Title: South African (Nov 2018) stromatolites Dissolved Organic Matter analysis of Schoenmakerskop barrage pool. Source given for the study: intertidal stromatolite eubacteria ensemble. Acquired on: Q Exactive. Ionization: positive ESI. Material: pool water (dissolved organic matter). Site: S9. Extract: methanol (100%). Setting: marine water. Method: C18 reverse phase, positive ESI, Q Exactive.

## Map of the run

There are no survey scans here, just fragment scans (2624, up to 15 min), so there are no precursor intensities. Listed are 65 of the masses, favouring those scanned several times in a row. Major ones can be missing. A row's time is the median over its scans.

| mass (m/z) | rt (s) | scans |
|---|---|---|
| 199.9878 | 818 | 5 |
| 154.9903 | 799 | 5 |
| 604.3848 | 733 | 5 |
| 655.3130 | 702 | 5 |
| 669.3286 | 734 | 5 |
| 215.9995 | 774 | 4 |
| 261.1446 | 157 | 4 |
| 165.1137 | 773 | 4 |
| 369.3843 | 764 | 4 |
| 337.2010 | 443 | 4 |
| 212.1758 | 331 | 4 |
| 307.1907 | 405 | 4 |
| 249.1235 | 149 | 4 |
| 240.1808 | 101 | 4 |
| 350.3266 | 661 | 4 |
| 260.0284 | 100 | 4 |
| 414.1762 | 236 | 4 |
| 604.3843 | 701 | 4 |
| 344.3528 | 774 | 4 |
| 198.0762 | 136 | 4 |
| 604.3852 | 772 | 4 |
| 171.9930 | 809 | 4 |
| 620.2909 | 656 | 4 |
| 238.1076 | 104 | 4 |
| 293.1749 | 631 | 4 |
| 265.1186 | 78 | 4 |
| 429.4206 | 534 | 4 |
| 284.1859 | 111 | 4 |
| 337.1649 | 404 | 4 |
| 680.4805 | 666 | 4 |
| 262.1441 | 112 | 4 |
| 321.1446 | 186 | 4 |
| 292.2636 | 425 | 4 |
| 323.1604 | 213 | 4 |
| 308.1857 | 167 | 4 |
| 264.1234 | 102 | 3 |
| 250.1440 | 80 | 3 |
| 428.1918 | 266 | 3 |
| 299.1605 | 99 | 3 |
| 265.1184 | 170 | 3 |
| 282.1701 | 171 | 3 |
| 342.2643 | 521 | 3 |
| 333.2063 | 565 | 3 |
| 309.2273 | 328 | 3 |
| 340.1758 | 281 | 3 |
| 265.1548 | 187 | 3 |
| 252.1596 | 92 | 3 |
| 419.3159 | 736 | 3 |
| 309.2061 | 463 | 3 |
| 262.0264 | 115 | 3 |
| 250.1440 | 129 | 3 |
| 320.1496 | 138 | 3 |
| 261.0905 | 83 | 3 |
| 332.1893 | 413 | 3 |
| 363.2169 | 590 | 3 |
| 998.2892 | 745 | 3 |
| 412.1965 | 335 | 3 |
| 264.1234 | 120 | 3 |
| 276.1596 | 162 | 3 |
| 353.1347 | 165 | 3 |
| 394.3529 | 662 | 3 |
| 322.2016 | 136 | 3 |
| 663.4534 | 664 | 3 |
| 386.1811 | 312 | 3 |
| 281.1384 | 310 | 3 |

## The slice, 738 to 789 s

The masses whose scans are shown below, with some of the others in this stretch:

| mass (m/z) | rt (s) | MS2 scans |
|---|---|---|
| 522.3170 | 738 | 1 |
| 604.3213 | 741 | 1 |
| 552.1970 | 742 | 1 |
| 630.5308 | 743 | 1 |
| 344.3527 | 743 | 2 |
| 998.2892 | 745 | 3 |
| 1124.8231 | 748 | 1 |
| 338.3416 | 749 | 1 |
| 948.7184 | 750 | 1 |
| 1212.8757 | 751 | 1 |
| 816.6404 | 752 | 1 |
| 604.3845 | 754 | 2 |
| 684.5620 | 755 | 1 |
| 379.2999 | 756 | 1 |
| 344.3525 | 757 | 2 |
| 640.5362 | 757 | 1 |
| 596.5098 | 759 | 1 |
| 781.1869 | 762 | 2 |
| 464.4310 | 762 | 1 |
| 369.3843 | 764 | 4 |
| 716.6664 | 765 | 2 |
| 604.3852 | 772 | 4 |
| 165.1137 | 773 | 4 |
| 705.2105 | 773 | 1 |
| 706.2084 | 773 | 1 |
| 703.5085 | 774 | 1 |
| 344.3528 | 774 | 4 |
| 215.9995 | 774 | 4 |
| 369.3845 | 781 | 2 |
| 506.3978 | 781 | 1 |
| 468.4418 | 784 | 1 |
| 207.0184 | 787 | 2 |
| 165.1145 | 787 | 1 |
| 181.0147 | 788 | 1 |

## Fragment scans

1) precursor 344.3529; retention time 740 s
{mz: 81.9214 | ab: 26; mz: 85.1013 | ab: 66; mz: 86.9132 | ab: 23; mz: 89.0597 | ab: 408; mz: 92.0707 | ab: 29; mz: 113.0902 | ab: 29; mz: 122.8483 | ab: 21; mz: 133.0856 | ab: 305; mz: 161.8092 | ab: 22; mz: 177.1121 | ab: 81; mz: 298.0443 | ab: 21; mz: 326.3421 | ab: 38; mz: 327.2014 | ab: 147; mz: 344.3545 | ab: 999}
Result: Fragments with one fitting formula: 133.0856 C6H13O3+, 92.0707 C3H10NO2+, 89.0597 C4H9O2+, 85.1013 C6H13+. No confident formula. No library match.

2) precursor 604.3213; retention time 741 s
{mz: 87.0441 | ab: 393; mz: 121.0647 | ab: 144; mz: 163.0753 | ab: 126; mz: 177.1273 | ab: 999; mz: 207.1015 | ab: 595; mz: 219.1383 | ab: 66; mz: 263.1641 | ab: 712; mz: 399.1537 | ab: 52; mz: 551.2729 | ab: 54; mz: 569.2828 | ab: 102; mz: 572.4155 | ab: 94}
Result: Mass differences fit H2O + NH3 to 569.2828. Fragments: 263.1641 C16H23O3+, 177.1273 C12H17O+. Tentative composition C30H55BrNO6+.

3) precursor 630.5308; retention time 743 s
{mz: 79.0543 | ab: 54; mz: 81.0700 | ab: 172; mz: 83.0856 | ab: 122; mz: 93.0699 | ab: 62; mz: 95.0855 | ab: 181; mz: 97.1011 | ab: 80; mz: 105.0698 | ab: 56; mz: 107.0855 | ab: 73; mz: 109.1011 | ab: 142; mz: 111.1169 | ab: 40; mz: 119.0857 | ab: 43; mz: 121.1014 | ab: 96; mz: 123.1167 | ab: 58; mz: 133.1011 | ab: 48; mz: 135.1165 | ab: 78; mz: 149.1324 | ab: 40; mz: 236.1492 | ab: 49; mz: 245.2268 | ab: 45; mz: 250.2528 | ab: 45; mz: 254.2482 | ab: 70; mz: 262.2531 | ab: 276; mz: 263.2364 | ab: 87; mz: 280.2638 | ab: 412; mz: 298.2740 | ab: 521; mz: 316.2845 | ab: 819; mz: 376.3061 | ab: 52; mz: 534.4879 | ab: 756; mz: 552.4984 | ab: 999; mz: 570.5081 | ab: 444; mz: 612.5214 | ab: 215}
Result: Assigned ions: 552.4984 C34H66NO4+, 534.4879 C34H64NO3+, 316.2845 C18H38NO3+, 298.2740 C18H36NO2+. Likely formula C36H71NO7 ([M+H]+, ion C36H72NO7+).

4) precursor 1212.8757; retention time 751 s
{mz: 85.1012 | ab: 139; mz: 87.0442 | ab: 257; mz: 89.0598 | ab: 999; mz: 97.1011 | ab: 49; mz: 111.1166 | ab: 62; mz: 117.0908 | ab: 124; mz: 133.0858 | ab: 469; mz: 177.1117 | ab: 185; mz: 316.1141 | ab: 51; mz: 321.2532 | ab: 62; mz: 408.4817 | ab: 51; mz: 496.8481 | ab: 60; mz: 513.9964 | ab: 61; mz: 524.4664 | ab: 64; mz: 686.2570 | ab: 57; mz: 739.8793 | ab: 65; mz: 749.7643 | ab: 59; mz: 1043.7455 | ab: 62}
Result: Assigned product ions: 133.0858 C6H13O3+, 89.0598 C4H9O2+, 87.0442 C4H7O2+. Tentatively CCCCCCCCCCCCCCCCCCOCCOCCOCCOCCOCCOCCOCCOCCOCCOCCOCCOCCOCCOCCOCCOCCOCCOCCOCCOCCOCCO or a related isomer (C60H122O22, [M+NH4]+).
Chance of each structure for C60H122O22 [M+NH4]+:
- 0.42 CCCCCCCCCCCCCCCCCCOCCOCCOCCOCCOCCOCCOCCOCCOCCOCCOCCOCCOCCOCCOCCOCCOCCOCCOCCOCCOCCO
- 0.58 not listed

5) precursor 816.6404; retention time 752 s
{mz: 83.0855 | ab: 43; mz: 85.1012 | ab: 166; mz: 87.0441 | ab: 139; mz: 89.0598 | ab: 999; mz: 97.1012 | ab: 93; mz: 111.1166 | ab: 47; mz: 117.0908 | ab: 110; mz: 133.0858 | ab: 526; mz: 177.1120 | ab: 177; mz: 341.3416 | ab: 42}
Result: Assigned ions: 177.1120 C8H17O4+, 133.0858 C6H13O3+, 89.0598 C4H9O2+, 85.1012 C6H13+. Likely formula C42H86O13 ([M+NH4]+, ion C42H90NO13+).

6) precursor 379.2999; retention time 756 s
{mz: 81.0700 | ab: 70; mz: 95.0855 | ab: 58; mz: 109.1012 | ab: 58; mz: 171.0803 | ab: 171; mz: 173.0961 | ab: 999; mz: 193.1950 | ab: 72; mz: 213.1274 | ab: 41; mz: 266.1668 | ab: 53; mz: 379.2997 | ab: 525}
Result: Assigned product ions: 173.0961 C12H13O+, 171.0803 C12H11O+. The ion is C27H39O+. Likely class: Steroids and steroid derivatives.

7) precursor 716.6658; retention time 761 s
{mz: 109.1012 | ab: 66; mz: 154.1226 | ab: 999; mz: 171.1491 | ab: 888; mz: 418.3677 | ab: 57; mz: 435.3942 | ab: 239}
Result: Fragments with one fitting formula: 171.1491 C9H19N2O+, 154.1226 C9H16NO+, 109.1012 C8H13+. Candidate ion formulas, none certain: C45H86N3O3+ 0.35. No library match.

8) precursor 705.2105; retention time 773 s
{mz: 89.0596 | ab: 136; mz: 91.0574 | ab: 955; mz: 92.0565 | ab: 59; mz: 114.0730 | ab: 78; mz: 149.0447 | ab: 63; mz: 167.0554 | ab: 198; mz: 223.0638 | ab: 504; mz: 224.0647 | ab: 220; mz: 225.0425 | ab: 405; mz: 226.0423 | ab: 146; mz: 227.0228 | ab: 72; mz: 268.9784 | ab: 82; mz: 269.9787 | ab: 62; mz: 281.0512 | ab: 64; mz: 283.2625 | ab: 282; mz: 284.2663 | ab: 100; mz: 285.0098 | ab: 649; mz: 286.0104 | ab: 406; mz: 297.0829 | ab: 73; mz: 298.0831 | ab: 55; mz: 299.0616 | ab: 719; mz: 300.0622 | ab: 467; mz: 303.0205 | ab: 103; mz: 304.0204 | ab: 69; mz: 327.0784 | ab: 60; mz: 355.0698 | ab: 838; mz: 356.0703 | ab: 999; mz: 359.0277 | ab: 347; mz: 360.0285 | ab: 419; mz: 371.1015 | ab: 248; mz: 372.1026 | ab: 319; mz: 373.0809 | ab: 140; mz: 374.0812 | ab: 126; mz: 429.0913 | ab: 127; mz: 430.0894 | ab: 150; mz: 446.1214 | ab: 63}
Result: Reads as siloxane background ion.

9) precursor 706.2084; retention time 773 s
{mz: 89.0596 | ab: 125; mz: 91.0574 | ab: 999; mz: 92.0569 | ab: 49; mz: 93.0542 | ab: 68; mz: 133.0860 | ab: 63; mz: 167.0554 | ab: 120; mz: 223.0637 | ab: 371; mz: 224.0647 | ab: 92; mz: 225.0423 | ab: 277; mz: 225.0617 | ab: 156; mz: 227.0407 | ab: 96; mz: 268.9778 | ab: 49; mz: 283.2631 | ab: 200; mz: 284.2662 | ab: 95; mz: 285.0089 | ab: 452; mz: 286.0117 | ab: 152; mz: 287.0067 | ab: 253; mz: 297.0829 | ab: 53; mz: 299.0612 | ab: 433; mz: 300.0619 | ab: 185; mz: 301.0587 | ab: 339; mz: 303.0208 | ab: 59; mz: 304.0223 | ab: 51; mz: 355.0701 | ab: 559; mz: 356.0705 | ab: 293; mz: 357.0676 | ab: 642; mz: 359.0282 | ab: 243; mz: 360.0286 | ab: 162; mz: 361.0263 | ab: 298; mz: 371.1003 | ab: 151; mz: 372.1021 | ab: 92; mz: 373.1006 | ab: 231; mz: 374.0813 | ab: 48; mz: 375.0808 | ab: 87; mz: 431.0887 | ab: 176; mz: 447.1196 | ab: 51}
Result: Fragments with one fitting formula: 133.0860 C6H13O3+, 93.0542 C3H9O3+, 89.0596 C4H9O2+. No confident formula. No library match.

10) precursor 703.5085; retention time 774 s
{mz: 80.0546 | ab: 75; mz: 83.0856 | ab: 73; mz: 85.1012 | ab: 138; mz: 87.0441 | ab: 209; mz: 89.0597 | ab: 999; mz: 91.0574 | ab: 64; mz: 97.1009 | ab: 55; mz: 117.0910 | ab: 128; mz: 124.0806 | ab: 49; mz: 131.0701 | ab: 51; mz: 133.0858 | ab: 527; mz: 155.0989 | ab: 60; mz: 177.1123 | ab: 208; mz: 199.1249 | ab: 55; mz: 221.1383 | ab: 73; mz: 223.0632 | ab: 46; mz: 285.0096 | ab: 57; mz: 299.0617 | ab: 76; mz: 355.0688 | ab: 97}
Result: Reads as siloxane background ion. This scan alone may not settle the call.

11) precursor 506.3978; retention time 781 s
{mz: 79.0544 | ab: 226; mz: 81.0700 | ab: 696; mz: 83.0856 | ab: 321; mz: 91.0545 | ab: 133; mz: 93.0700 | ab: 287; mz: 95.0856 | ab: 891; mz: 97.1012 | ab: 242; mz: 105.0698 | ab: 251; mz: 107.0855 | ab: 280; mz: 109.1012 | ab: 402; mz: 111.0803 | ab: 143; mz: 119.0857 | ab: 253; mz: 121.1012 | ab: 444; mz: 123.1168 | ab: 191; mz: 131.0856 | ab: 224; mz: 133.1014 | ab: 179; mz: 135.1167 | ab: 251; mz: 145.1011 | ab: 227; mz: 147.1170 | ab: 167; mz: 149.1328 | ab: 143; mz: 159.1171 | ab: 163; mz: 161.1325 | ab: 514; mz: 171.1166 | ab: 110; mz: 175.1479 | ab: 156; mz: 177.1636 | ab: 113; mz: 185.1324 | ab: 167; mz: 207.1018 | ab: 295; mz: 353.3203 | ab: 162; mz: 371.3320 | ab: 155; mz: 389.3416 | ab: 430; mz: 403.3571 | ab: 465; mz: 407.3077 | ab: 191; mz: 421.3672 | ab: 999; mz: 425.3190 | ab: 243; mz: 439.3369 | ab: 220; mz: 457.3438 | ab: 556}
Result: Tentative composition C29H57KNO3+. Another ion of the same compound would help confirm this.

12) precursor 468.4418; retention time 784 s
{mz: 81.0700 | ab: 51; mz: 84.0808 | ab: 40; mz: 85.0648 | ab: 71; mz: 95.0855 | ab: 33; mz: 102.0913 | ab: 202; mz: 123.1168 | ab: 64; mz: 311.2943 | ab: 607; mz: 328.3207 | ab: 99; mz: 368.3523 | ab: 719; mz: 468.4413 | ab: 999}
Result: Fragments: 368.3523 C23H46NO2+, 311.2943 C20H39O2+, 102.0913 C5H12NO+. Tentatively CCCCCCCCCCCCCCCCCC(=O)OCCN1C(C)(C)CC(O)CC1(C)C or a related isomer (C29H57NO3, [M+H]+). Likely class: Fatty Acyls.
Chance of each structure for C29H57NO3 [M+H]+:
- 0.41 CCCCCCCCCCCCCCCCCC(=O)OCCN1C(C)(C)CC(O)CC1(C)C
- 0.59 not listed

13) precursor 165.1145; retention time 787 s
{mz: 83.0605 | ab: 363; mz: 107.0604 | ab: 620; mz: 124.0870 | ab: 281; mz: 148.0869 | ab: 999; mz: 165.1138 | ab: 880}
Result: Mass differences fit NH3 to 148.0869. Fragments with one fitting formula: 148.0869 C8H10N3+, 124.0870 C6H10N3+, 107.0604 C6H7N2+, 83.0605 C4H7N2+. No confident formula. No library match.

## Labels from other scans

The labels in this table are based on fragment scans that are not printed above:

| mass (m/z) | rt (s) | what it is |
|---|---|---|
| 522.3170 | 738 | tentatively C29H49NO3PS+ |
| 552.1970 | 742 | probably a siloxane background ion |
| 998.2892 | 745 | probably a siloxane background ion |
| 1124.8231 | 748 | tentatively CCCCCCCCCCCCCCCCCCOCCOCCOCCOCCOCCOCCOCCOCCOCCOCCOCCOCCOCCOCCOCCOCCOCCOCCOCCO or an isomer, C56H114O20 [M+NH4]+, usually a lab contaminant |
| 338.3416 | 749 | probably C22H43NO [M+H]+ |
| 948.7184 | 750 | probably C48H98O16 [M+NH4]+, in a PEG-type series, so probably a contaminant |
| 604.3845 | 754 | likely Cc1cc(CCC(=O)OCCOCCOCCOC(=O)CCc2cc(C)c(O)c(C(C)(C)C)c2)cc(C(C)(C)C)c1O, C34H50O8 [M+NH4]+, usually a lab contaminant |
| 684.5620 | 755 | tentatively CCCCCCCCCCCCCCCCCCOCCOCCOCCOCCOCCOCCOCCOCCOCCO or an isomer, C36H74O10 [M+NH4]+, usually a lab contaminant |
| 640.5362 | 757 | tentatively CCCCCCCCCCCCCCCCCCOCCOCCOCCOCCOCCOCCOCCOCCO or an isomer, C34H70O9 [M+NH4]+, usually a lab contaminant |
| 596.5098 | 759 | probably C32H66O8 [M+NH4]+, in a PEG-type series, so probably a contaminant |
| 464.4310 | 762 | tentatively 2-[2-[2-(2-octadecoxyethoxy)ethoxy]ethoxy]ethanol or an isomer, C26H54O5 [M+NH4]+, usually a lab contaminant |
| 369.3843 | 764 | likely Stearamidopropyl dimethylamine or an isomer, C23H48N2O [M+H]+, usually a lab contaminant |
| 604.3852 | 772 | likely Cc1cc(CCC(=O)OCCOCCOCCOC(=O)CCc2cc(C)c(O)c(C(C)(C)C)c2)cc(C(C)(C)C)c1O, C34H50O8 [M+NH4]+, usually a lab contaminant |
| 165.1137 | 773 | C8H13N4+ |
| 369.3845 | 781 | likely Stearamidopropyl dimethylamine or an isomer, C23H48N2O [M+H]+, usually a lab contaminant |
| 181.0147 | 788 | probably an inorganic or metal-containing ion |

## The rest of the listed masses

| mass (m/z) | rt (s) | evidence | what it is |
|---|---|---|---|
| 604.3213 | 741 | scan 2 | tentatively C30H55BrNO6+ |
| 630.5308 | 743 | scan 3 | probably C36H71NO7 [M+H]+ |
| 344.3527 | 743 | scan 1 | unknown |
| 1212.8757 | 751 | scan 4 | tentatively CCCCCCCCCCCCCCCCCCOCCOCCOCCOCCOCCOCCOCCOCCOCCOCCOCCOCCOCCOCCOCCOCCOCCOCCOCCOCCOCCO or an isomer, C60H122O22 [M+NH4]+, usually a lab contaminant |
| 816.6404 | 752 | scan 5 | probably C42H86O13 [M+NH4]+, in a PEG-type series, so probably a contaminant |
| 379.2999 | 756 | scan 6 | C27H39O+ |
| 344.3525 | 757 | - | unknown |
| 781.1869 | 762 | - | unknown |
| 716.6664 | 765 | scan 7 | unknown |
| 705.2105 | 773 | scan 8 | probably a siloxane background ion |
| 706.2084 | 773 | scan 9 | unknown |
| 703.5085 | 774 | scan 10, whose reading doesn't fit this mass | unknown |
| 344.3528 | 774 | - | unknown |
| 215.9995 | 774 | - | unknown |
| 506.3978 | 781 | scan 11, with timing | probably [M+K]+ of the molecule that gives 468.4418 (C29H57NO3), usually a lab contaminant |
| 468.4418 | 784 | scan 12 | tentatively CCCCCCCCCCCCCCCCCC(=O)OCCN1C(C)(C)CC(O)CC1(C)C or an isomer, C29H57NO3 [M+H]+, usually a lab contaminant |
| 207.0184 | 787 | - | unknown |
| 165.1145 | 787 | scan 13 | unknown |

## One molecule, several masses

- At 784 s, 2 masses probably come from one molecule, tentatively CCCCCCCCCCCCCCCCCC(=O)OCCN1C(C)(C)CC(O)CC1(C)C or an isomer (C29H57NO3), usually a lab contaminant: 468.4418 [M+H]+ and 506.3978 [M+K]+.